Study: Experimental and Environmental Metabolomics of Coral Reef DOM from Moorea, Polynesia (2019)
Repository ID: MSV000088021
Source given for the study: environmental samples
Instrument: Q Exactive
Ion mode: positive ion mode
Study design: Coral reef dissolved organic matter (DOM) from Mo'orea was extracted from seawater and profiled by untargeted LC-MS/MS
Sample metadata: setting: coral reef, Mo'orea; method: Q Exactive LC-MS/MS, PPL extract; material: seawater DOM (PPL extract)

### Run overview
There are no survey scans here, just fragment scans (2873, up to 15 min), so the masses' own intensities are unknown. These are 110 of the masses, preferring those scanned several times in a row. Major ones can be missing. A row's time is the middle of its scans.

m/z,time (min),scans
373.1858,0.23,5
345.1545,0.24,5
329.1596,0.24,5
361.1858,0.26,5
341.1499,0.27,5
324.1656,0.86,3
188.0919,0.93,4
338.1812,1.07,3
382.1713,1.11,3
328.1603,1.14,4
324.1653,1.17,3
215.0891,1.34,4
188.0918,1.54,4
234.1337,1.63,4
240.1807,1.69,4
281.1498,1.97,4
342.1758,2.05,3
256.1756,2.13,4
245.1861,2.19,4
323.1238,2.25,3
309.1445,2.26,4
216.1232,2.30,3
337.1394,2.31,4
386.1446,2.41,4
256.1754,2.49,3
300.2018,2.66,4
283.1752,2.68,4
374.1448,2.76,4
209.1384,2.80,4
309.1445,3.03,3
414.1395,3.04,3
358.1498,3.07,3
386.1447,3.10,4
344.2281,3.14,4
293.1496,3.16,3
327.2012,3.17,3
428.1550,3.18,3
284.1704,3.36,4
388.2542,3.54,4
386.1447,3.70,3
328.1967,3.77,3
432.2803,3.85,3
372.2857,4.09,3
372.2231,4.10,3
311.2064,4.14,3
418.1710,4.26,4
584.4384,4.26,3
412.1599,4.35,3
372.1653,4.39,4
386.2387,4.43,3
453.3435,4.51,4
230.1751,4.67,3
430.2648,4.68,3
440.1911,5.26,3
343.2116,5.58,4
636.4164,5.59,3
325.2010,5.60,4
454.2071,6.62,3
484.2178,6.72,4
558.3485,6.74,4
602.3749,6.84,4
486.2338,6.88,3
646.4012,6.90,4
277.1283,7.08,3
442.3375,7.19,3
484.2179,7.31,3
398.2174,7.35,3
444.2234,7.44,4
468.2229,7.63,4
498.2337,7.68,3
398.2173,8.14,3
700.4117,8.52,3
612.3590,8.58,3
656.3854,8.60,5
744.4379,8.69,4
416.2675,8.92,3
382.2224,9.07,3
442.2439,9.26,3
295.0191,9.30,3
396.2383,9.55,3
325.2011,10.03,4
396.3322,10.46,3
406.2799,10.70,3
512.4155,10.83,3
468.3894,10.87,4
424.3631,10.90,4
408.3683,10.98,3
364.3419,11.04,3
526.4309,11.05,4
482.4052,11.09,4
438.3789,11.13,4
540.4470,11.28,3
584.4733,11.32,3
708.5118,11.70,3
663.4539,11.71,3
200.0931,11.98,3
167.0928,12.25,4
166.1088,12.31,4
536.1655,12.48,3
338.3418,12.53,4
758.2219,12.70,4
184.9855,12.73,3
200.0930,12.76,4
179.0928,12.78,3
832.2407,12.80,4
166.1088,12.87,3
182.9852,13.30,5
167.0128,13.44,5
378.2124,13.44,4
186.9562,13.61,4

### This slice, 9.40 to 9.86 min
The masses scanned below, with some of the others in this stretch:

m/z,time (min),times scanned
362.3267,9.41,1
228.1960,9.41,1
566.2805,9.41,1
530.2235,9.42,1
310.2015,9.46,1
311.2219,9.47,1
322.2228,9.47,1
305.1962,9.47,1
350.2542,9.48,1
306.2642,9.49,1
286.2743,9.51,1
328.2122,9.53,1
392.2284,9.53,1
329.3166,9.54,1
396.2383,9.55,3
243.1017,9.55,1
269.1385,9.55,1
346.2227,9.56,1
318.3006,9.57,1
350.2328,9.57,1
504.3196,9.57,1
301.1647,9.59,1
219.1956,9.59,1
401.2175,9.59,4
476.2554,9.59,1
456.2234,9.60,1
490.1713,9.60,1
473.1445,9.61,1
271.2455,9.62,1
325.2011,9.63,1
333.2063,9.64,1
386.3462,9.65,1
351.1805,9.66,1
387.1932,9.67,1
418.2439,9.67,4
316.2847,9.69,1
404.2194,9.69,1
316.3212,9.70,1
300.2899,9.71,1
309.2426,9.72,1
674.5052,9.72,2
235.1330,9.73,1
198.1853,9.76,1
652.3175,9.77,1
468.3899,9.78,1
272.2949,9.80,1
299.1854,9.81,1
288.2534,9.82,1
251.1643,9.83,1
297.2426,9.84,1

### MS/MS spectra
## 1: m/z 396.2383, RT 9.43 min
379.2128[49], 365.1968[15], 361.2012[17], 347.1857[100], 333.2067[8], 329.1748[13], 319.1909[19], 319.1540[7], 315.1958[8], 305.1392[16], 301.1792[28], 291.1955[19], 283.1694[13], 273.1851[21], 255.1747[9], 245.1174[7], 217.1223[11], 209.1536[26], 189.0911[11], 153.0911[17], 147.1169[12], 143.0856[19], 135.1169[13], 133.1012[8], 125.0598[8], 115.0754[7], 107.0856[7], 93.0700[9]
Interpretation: Likely formula C21H30O6 ([M+NH4]+, ion C21H34NO6+).
Annotated peaks: 93.0700 C7H9+; 107.0856 C8H11+; 115.0754 C6H11O2+; 125.0598 C7H9O2+; 133.1012 C10H13+; 135.1169 C10H15+; 143.0856 C11H11+; 147.1169 C11H15+; 153.0911 C9H13O2+; 189.0911 C12H13O2+; 209.1536 C13H21O2+; 217.1223 C14H17O2+; 255.1747 C18H23O+; 273.1851 C18H25O2+; 283.1694 C19H23O2+; 291.1955 C18H27O3+; 301.1792 C19H25O3+; 315.1958 C20H27O3+; 319.1540 C18H23O5+; 319.1909 C19H27O4+ loss of C2H7NO2; 329.1748 C20H25O4+; 333.2067 C20H29O4+ loss of CH5NO2; 347.1857 C20H27O5+; 361.2012 C21H29O5+ loss of H2O + NH3; 365.1968 C20H29O6+ loss of CH5N; 379.2128 C21H31O6+ loss of NH3

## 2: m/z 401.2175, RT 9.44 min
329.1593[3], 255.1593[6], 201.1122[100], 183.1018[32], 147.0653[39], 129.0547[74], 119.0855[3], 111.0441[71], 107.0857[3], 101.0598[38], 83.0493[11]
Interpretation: Composition C20H33O8+; not identified further. Class: Carboxylic acids and derivatives.
Annotated peaks: 83.0493 C5H7O+; 101.0598 C5H9O2+; 111.0441 C6H7O2+; 129.0547 C6H9O3+; 147.0653 C6H11O4+; 183.1018 C10H15O3+; 201.1122 C10H17O4+; 255.1593 C14H23O4+

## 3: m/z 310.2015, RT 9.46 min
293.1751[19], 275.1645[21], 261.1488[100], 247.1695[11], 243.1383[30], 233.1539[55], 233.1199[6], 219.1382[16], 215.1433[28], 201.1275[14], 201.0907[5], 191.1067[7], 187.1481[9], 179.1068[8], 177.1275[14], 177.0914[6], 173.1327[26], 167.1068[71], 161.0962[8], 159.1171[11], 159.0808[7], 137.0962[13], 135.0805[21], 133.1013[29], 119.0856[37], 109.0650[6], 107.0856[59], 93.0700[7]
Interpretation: Likely formula C17H24O4 ([M+NH4]+, ion C17H28NO4+).
Annotated peaks: 93.0700 C7H9+; 107.0856 C8H11+; 109.0650 C7H9O+; 119.0856 C9H11+; 133.1013 C10H13+; 135.0805 C9H11O+; 137.0962 C9H13O+; 159.0808 C11H11O+; 159.1171 C12H15+; 161.0962 C11H13O+; 167.1068 C10H15O2+; 173.1327 C13H17+; 177.0914 C11H13O2+; 177.1275 C12H17O+; 179.1068 C11H15O2+; 187.1481 C14H19+; 191.1067 C12H15O2+; 201.1275 C14H17O+; 215.1433 C15H19O+; 219.1382 C14H19O2+ loss of C3H9NO2; 233.1539 C15H21O2+ loss of C2H7NO2; 243.1383 C16H19O2+; 247.1695 C16H23O2+ loss of CH5NO2; 261.1488 C16H21O3+; 275.1645 C17H23O3+ loss of H2O + NH3; 293.1751 C17H25O4+ loss of NH3

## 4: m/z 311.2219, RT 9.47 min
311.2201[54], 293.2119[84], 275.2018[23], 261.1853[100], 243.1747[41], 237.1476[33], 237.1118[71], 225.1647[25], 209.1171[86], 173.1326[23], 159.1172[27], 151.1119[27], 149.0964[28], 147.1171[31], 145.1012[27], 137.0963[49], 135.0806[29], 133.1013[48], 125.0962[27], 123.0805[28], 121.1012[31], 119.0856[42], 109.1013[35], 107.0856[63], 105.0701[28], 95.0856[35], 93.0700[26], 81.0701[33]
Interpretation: Composition C18H31O4+; not identified further.
Annotated peaks: 81.0701 C6H9+; 93.0700 C7H9+; 95.0856 C7H11+; 105.0701 C8H9+; 107.0856 C8H11+; 109.1013 C8H13+; 119.0856 C9H11+; 121.1012 C9H13+; 123.0805 C8H11O+; 125.0962 C8H13O+; 133.1013 C10H13+; 135.0806 C9H11O+; 137.0963 C9H13O+; 145.1012 C11H13+; 147.1171 C11H15+; 149.0964 C10H13O+; 151.1119 C10H15O+; 159.1172 C12H15+; 209.1171 C12H17O3+; 225.1647 C17H21+; 243.1747 C17H23O+; 261.1853 C17H25O2+; 293.2119 C18H29O3+ loss of H2O; 311.2201 C18H31O4+ precursor

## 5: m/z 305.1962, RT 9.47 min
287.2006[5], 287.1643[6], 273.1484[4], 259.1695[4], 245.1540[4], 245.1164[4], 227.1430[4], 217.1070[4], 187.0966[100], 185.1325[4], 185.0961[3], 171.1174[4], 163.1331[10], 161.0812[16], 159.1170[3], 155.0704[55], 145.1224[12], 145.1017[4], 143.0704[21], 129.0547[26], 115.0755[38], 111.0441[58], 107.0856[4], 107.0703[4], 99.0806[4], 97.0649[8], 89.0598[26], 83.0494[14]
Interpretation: Likely formula C15H28O6 ([M+H]+, ion C15H29O6+). Class: Fatty Acyls.
Annotated peaks: 83.0494 C5H7O+; 89.0598 C4H9O2+; 97.0649 C6H9O+; 99.0806 C6H11O+; 107.0856 C8H11+; 111.0441 C6H7O2+; 115.0755 C6H11O2+; 129.0547 C6H9O3+; 143.0704 C7H11O3+; 145.1017 C11H13+; 145.1224 C8H17O2+; 155.0704 C8H11O3+; 161.0812 C7H13O4+; 163.1331 C8H19O3+; 187.0966 C9H15O4+; 217.1070 C10H17O5+ loss of C5H12O

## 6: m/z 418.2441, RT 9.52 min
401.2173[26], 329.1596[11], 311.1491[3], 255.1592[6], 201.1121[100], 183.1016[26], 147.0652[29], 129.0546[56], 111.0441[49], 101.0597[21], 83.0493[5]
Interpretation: Formula C20H32O8, ion [M+NH4]+. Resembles (AA-BD)2 cylic (O=C1CCCCC(=O)OCCCCOC(=O)CCCCC(=O)OCCCCO1) but not peak for peak; possibly an isomer.
Annotated peaks: 83.0493 C5H7O+; 101.0597 C5H9O2+; 111.0441 C6H7O2+; 129.0546 C6H9O3+; 147.0652 C6H11O4+; 183.1016 C10H15O3+; 201.1121 C10H17O4+; 255.1592 C14H23O4+; 401.2173 C20H33O8+ loss of NH3

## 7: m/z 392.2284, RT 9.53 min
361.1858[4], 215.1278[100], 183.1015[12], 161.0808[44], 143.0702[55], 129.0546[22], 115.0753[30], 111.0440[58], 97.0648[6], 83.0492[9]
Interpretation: Likely formula C18H30O8 ([M+NH4]+, ion C18H34NO8+).
Annotated peaks: 83.0492 C5H7O+; 97.0648 C6H9O+; 111.0440 C6H7O2+; 115.0753 C6H11O2+; 129.0546 C6H9O3+; 143.0702 C7H11O3+; 161.0808 C7H13O4+; 183.1015 C10H15O3+; 215.1278 C11H19O4+; 361.1858 C17H29O8+ loss of CH5N
Chance of each structure for C18H30O8 [M+NH4]+: COC(=O)CCCCC(=O)OCCCCOC(=O)CCCCC(=O)OC (27%); other (73%)

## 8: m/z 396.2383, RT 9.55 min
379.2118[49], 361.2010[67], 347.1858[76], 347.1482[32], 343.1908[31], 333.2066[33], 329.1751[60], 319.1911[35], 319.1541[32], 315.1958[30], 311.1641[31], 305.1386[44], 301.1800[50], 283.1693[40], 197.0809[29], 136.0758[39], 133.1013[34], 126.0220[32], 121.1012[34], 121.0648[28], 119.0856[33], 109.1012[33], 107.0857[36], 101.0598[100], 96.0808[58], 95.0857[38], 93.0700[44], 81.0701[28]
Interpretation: Composition C21H34NO6+; not identified further.
Annotated peaks: 81.0701 C6H9+; 93.0700 C7H9+; 95.0857 C7H11+; 101.0598 C5H9O2+; 107.0857 C8H11+; 109.1012 C8H13+; 119.0856 C9H11+; 121.0648 C8H9O+; 121.1012 C9H13+; 133.1013 C10H13+; 197.0809 C10H13O4+; 283.1693 C19H23O2+; 301.1800 C19H25O3+; 311.1641 C20H23O3+; 315.1958 C20H27O3+; 319.1541 C18H23O5+; 319.1911 C19H27O4+ loss of C2H7NO2; 329.1751 C20H25O4+; 333.2066 C20H29O4+ loss of CH5NO2; 343.1908 C21H27O4+ loss of 2 H2O + NH3; 347.1858 C20H27O5+; 361.2010 C21H29O5+ loss of H2O + NH3; 379.2118 C21H31O6+ loss of NH3

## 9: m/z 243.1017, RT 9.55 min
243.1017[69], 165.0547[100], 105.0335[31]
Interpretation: Likely formula C15H14O3 ([M+H]+, ion C15H15O3+).
Annotated peaks: 105.0335 C7H5O+; 165.0547 C9H9O3+ loss of C6H6; 243.1017 C15H15O3+ precursor

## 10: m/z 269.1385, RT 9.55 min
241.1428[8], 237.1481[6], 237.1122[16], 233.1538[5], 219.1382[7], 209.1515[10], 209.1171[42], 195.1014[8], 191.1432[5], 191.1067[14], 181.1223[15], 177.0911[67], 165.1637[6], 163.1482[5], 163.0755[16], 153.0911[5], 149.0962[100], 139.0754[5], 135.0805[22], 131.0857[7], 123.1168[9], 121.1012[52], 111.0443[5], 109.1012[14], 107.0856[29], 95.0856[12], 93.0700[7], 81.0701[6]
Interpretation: Composition C14H21O5+; not identified further.
Annotated peaks: 81.0701 C6H9+; 93.0700 C7H9+; 95.0856 C7H11+; 107.0856 C8H11+; 109.1012 C8H13+; 111.0443 C6H7O2+; 121.1012 C9H13+; 123.1168 C9H15+; 131.0857 C10H11+; 135.0805 C9H11O+; 139.0754 C8H11O2+; 149.0962 C10H13O+; 153.0911 C9H13O2+; 163.0755 C10H11O2+; 163.1482 C12H19+; 177.0911 C11H13O2+ loss of C3H8O3; 181.1223 C11H17O2+ loss of C3H4O3; 191.1067 C12H15O2+ loss of C2H6O3; 191.1432 C13H19O+ loss of CH2O4; 195.1014 C11H15O3+ loss of C3H6O2; 209.1171 C12H17O3+ loss of C2H4O2; 237.1122 C13H17O4+ loss of CH4O; 241.1428 C13H21O4+ loss of CO

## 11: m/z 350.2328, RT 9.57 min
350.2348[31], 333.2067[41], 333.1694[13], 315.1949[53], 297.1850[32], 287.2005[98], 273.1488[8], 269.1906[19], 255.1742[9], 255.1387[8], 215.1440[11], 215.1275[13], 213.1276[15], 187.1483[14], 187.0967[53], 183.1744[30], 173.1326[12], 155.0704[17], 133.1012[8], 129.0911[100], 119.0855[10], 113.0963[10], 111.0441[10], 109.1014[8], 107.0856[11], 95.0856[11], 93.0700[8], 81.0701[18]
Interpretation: Likely formula C20H28O4 ([M+NH4]+, ion C20H32NO4+).
Annotated peaks: 81.0701 C6H9+; 93.0700 C7H9+; 95.0856 C7H11+; 107.0856 C8H11+; 109.1014 C8H13+; 111.0441 C6H7O2+; 113.0963 C7H13O+; 119.0855 C9H11+; 129.0911 C7H13O2+; 133.1012 C10H13+; 155.0704 C8H11O3+; 173.1326 C13H17+; 183.1744 C12H23O+; 187.0967 C9H15O4+; 187.1483 C14H19+; 215.1275 C11H19O4+; 215.1440 C15H19O+; 255.1387 C17H19O2+; 255.1742 C18H23O+; 269.1906 C19H25O+; 273.1488 C17H21O3+; 287.2005 C19H27O2+ loss of CH5NO2; 297.1850 C20H25O2+ loss of 2 H2O + NH3; 315.1949 C20H27O3+ loss of H2O + NH3; 333.2067 C20H29O4+ loss of NH3; 350.2348 C20H32NO4+ precursor

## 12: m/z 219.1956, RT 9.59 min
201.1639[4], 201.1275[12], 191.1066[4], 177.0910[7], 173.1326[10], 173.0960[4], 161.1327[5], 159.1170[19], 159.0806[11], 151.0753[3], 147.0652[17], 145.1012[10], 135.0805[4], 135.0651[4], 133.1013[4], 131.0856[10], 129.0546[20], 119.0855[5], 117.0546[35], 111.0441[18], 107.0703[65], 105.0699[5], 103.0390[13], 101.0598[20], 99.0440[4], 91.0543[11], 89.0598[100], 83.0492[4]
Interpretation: Likely formula C12H26O3 ([M+H]+, ion C12H27O3+).
Annotated peaks: 101.0598 C5H9O2+; 107.0703 C4H11O3+

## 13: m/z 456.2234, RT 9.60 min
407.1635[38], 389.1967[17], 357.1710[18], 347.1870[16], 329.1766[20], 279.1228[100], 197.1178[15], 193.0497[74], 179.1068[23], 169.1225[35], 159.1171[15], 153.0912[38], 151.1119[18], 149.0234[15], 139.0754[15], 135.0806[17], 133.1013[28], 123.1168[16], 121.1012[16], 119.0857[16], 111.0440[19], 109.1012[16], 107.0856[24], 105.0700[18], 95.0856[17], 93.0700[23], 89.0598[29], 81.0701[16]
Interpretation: Likely formula C22H30O9 ([M+NH4]+, ion C22H34NO9+). This scan alone may not settle the call.
Annotated peaks: 81.0701 C6H9+; 89.0598 C4H9O2+; 93.0700 C7H9+; 95.0856 C7H11+; 105.0700 C8H9+; 107.0856 C8H11+; 109.1012 C8H13+; 111.0440 C6H7O2+; 119.0857 C9H11+; 121.1012 C9H13+; 123.1168 C9H15+; 133.1013 C10H13+; 135.0806 C9H11O+; 139.0754 C8H11O2+; 149.0234 C8H5O3+; 151.1119 C10H15O+; 153.0912 C9H13O2+; 159.1171 C12H15+; 169.1225 C10H17O2+; 179.1068 C11H15O2+; 193.0497 C10H9O4+; 197.1178 C11H17O3+; 279.1228 C15H19O5+

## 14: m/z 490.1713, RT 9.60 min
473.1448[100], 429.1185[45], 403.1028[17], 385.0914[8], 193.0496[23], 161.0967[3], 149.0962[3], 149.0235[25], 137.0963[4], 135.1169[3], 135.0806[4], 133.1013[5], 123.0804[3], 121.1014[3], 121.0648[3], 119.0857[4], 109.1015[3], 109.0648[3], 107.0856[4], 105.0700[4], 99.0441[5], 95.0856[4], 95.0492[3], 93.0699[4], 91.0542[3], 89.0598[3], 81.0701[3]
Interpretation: [M+NH4]+ of C24H24O10; a weak lead is O=C1OCCOCCOC(=O)c2ccc(cc2)C(=O)OCCOCCOC(=O)c2ccc1cc2 or something close to it.
Annotated peaks: 95.0856 C7H11+; 99.0441 C5H7O2+; 107.0856 C8H11+; 119.0857 C9H11+; 133.1013 C10H13+; 149.0235 C8H5O3+; 193.0496 C10H9O4+; 385.0914 C20H17O8+; 403.1028 C20H19O9+ loss of C4H9NO; 429.1185 C22H21O9+ loss of C2H7NO; 473.1448 C24H25O10+ loss of NH3
Chance of each structure for C24H24O10 [M+NH4]+: O=C1OCCOCCOC(=O)c2ccc(cc2)C(=O)OCCOCCOC(=O)c2ccc1cc2 (18%); O=C1OCCOCCOC(=O)c2cccc(c2)C(=O)OCCOCCOC(=O)c2cccc1c2 (4%); other (78%)

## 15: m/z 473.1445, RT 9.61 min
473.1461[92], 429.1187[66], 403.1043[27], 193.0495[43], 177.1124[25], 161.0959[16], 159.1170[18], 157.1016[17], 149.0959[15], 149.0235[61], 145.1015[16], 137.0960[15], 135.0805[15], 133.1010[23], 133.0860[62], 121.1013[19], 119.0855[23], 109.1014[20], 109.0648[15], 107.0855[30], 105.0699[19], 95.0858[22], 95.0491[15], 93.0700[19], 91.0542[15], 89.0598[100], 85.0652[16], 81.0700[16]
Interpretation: Appears at about the same time as scan 14, and the two masses fit one molecule, C24H24O10, as [M+NH4]+ there and [M+H]+ here. That would make the ion C24H25O10+.
Annotated peaks: 81.0700 C6H9+; 85.0652 C5H9O+; 89.0598 C4H9O2+; 91.0542 C7H7+; 93.0700 C7H9+; 95.0491 C6H7O+; 95.0858 C7H11+; 105.0699 C8H9+; 107.0855 C8H11+; 109.0648 C7H9O+; 109.1014 C8H13+; 119.0855 C9H11+; 121.1013 C9H13+; 133.0860 C6H13O3+; 133.1010 C10H13+; 135.0805 C9H11O+; 137.0960 C9H13O+; 145.1015 C11H13+; 149.0235 C8H5O3+; 149.0959 C10H13O+; 157.1016 C12H13+; 159.1170 C12H15+; 161.0959 C11H13O+; 177.1124 C8H17O4+; 193.0495 C10H9O4+; 429.1187 C22H21O9+ loss of C2H4O; 473.1461 C24H25O10+ precursor

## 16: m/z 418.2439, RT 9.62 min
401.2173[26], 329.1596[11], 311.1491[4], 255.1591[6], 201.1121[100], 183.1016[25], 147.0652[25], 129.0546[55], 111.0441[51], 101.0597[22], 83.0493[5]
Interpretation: Tentative: (AA-BD)2 cylic (C20H32O8, [M+NH4]+), O=C1CCCCC(=O)OCCCCOC(=O)CCCCC(=O)OCCCCO1, or a close isomer.
Annotated peaks: 83.0493 C5H7O+; 101.0597 C5H9O2+; 111.0441 C6H7O2+; 129.0546 C6H9O3+; 147.0652 C6H11O4+; 183.1016 C10H15O3+; 201.1121 C10H17O4+; 255.1591 C14H23O4+; 401.2173 C20H33O8+ loss of NH3

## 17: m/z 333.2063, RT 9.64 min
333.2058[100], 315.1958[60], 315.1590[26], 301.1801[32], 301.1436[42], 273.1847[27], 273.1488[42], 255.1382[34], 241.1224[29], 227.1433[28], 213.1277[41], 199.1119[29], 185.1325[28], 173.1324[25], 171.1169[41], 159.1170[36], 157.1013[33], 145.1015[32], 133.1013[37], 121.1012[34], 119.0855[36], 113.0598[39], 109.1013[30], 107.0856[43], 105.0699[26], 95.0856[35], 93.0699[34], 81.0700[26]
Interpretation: Comes out with scan 11, and the two masses fit one molecule, C20H28O4, as [M+NH4]+ there and [M+H]+ here. That would make the ion C20H29O4+.
Annotated peaks: 81.0700 C6H9+; 93.0699 C7H9+; 95.0856 C7H11+; 105.0699 C8H9+; 107.0856 C8H11+; 109.1013 C8H13+; 113.0598 C6H9O2+; 119.0855 C9H11+; 121.1012 C9H13+; 133.1013 C10H13+; 145.1015 C11H13+; 157.1013 C12H13+; 159.1170 C12H15+; 171.1169 C13H15+; 173.1324 C13H17+; 185.1325 C14H17+; 199.1119 C14H15O+; 213.1277 C15H17O+; 227.1433 C16H19O+; 255.1382 C17H19O2+; 273.1488 C17H21O3+ loss of C3H8O; 273.1847 C18H25O2+ loss of C2H4O2; 301.1801 C19H25O3+ loss of CH4O; 315.1958 C20H27O3+ loss of H2O; 333.2058 C20H29O4+ precursor

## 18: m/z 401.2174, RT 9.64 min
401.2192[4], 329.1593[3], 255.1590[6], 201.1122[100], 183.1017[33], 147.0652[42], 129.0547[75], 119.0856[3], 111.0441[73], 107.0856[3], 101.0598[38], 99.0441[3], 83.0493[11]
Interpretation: Composition C20H33O8+; not identified further. Class: Carboxylic acids and derivatives.
Annotated peaks: 83.0493 C5H7O+; 101.0598 C5H9O2+; 111.0441 C6H7O2+; 129.0547 C6H9O3+; 147.0652 C6H11O4+; 183.1017 C10H15O3+; 201.1122 C10H17O4+; 255.1590 C14H23O4+; 401.2192 C20H33O8+ precursor

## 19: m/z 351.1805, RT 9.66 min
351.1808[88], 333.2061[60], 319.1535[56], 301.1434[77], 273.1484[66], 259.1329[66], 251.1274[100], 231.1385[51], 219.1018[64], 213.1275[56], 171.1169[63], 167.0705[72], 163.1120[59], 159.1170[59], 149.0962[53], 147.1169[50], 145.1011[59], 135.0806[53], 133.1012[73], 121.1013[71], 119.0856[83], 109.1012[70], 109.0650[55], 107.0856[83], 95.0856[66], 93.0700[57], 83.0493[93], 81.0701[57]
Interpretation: Composition C19H27O6+; not identified further.
Annotated peaks: 81.0701 C6H9+; 83.0493 C5H7O+; 93.0700 C7H9+; 95.0856 C7H11+; 107.0856 C8H11+; 109.0650 C7H9O+; 109.1012 C8H13+; 119.0856 C9H11+; 121.1013 C9H13+; 133.1012 C10H13+; 135.0806 C9H11O+; 145.1011 C11H13+; 147.1169 C11H15+; 149.0962 C10H13O+; 159.1170 C12H15+; 163.1120 C11H15O+; 167.0705 C9H11O3+; 171.1169 C13H15+; 213.1275 C15H17O+; 219.1018 C13H15O3+; 231.1385 C15H19O2+; 251.1274 C14H19O4+; 259.1329 C16H19O3+ loss of C3H8O3; 273.1484 C17H21O3+ loss of C2H6O3; 301.1434 C18H21O4+; 319.1535 C18H23O5+ loss of CH4O; 351.1808 C19H27O6+ precursor

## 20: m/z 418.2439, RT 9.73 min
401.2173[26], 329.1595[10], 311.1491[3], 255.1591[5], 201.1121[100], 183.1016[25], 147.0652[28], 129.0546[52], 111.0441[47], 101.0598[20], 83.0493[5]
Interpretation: C20H32O8, [M+NH4]+: (AA-BD)2 cylic or an isomer (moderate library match). O=C1CCCCC(=O)OCCCCOC(=O)CCCCC(=O)OCCCCO1.
Annotated peaks: 83.0493 C5H7O+; 101.0598 C5H9O2+; 111.0441 C6H7O2+; 129.0546 C6H9O3+; 147.0652 C6H11O4+; 183.1016 C10H15O3+; 201.1121 C10H17O4+; 255.1591 C14H23O4+; 401.2173 C20H33O8+ loss of NH3

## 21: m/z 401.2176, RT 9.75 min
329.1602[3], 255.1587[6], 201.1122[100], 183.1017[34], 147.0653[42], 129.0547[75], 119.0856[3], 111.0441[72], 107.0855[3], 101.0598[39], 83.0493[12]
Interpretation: Composition C20H33O8+; not identified further. Class: Carboxylic acids and derivatives.
Annotated peaks: 83.0493 C5H7O+; 101.0598 C5H9O2+; 111.0441 C6H7O2+; 129.0547 C6H9O3+; 147.0653 C6H11O4+; 183.1017 C10H15O3+; 201.1122 C10H17O4+; 255.1587 C14H23O4+

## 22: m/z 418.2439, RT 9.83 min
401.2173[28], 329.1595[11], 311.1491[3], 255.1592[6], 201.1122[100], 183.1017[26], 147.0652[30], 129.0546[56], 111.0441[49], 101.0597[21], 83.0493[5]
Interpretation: Tentative: (AA-BD)2 cylic (C20H32O8, [M+NH4]+), O=C1CCCCC(=O)OCCCCOC(=O)CCCCC(=O)OCCCCO1, or a close isomer.
Annotated peaks: 83.0493 C5H7O+; 101.0597 C5H9O2+; 111.0441 C6H7O2+; 129.0546 C6H9O3+; 147.0652 C6H11O4+; 183.1017 C10H15O3+; 201.1122 C10H17O4+; 255.1592 C14H23O4+; 401.2173 C20H33O8+ loss of NH3

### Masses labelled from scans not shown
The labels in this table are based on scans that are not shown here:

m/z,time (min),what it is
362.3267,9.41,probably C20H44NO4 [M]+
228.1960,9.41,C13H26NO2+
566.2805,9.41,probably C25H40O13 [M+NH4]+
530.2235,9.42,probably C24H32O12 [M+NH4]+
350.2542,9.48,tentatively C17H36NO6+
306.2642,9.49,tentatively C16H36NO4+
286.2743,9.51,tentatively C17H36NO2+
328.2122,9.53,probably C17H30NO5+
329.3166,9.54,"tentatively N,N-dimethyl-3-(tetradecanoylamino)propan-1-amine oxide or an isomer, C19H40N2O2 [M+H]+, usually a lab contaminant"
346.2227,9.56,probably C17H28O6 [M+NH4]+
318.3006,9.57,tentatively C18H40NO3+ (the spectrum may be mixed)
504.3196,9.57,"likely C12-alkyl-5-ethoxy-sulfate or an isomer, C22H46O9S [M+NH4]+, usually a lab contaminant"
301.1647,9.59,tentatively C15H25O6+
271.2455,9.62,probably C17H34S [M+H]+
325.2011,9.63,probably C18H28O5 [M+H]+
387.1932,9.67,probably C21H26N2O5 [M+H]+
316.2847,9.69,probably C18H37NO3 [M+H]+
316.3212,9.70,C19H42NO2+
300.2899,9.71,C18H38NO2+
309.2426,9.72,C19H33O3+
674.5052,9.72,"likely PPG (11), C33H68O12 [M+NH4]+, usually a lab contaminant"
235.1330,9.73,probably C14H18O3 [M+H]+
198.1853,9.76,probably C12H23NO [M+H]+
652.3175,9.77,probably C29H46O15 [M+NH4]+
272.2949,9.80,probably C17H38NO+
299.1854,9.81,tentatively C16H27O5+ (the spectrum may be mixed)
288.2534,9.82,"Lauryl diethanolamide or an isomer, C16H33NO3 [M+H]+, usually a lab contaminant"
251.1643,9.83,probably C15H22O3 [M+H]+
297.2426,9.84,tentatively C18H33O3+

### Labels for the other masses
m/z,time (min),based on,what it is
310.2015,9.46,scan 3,probably C17H24O4 [M+NH4]+
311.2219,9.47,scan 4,C18H31O4+
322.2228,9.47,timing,probably [M+NH4]+ of the molecule that gives 305.1962 (C15H28O6)
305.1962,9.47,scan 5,probably C15H28O6 [M+H]+
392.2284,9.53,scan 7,probably C18H30O8 [M+NH4]+
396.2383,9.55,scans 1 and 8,probably C21H30O6 [M+NH4]+
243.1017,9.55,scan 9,probably C15H14O3 [M+H]+
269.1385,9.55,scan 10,C14H21O5+
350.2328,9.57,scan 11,probably C20H28O4 [M+NH4]+
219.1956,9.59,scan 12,probably C12H26O3 [M+H]+
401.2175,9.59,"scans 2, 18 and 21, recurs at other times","C20H33O8+ (perhaps background, or a peak's tail)"
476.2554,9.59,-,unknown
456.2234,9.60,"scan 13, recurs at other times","probably C22H30O9 [M+NH4]+ (perhaps background, or a peak's tail)"
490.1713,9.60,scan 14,"tentatively O=C1OCCOCCOC(=O)c2ccc(cc2)C(=O)OCCOCCOC(=O)c2ccc1cc2 or an isomer, C24H24O10 [M+NH4]+, usually a lab contaminant"
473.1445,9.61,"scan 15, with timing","probably [M+H]+ of the molecule that gives 490.1713 (C24H24O10), usually a lab contaminant"
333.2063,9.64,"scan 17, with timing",probably [M+H]+ of the molecule that gives 350.2328 (C20H28O4)
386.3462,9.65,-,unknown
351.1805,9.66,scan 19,C19H27O6+
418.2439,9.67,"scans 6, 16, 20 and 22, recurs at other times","tentatively (AA-BD)2 cylic or an isomer, C20H32O8 [M+NH4]+, usually a lab contaminant (perhaps background, or a peak's tail)"
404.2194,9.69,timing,probably [M+NH4]+ of the molecule that gives 387.1932 (C21H26N2O5)
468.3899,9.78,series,"likely an ethoxylated polymer, in a series 44.026 Da apart in neutral mass"

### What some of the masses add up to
- At 9.47 min, 2 masses probably come from one molecule, C15H28O6: 305.1962 [M+H]+ and 322.2228 [M+NH4]+.
- At 9.57 min, 2 masses probably come from one molecule, C20H28O4: 350.2328 [M+NH4]+ and 333.2063 [M+H]+.
- At 9.60 min, 2 masses probably come from one molecule, tentatively O=C1OCCOCCOC(=O)c2ccc(cc2)C(=O)OCCOCCOC(=O)c2ccc1cc2 or an isomer (C24H24O10), usually a lab contaminant: 490.1713 [M+NH4]+ and 473.1445 [M+H]+.
- At 9.67 min, 2 masses probably come from one molecule, C21H26N2O5: 387.1932 [M+H]+ and 404.2194 [M+NH4]+.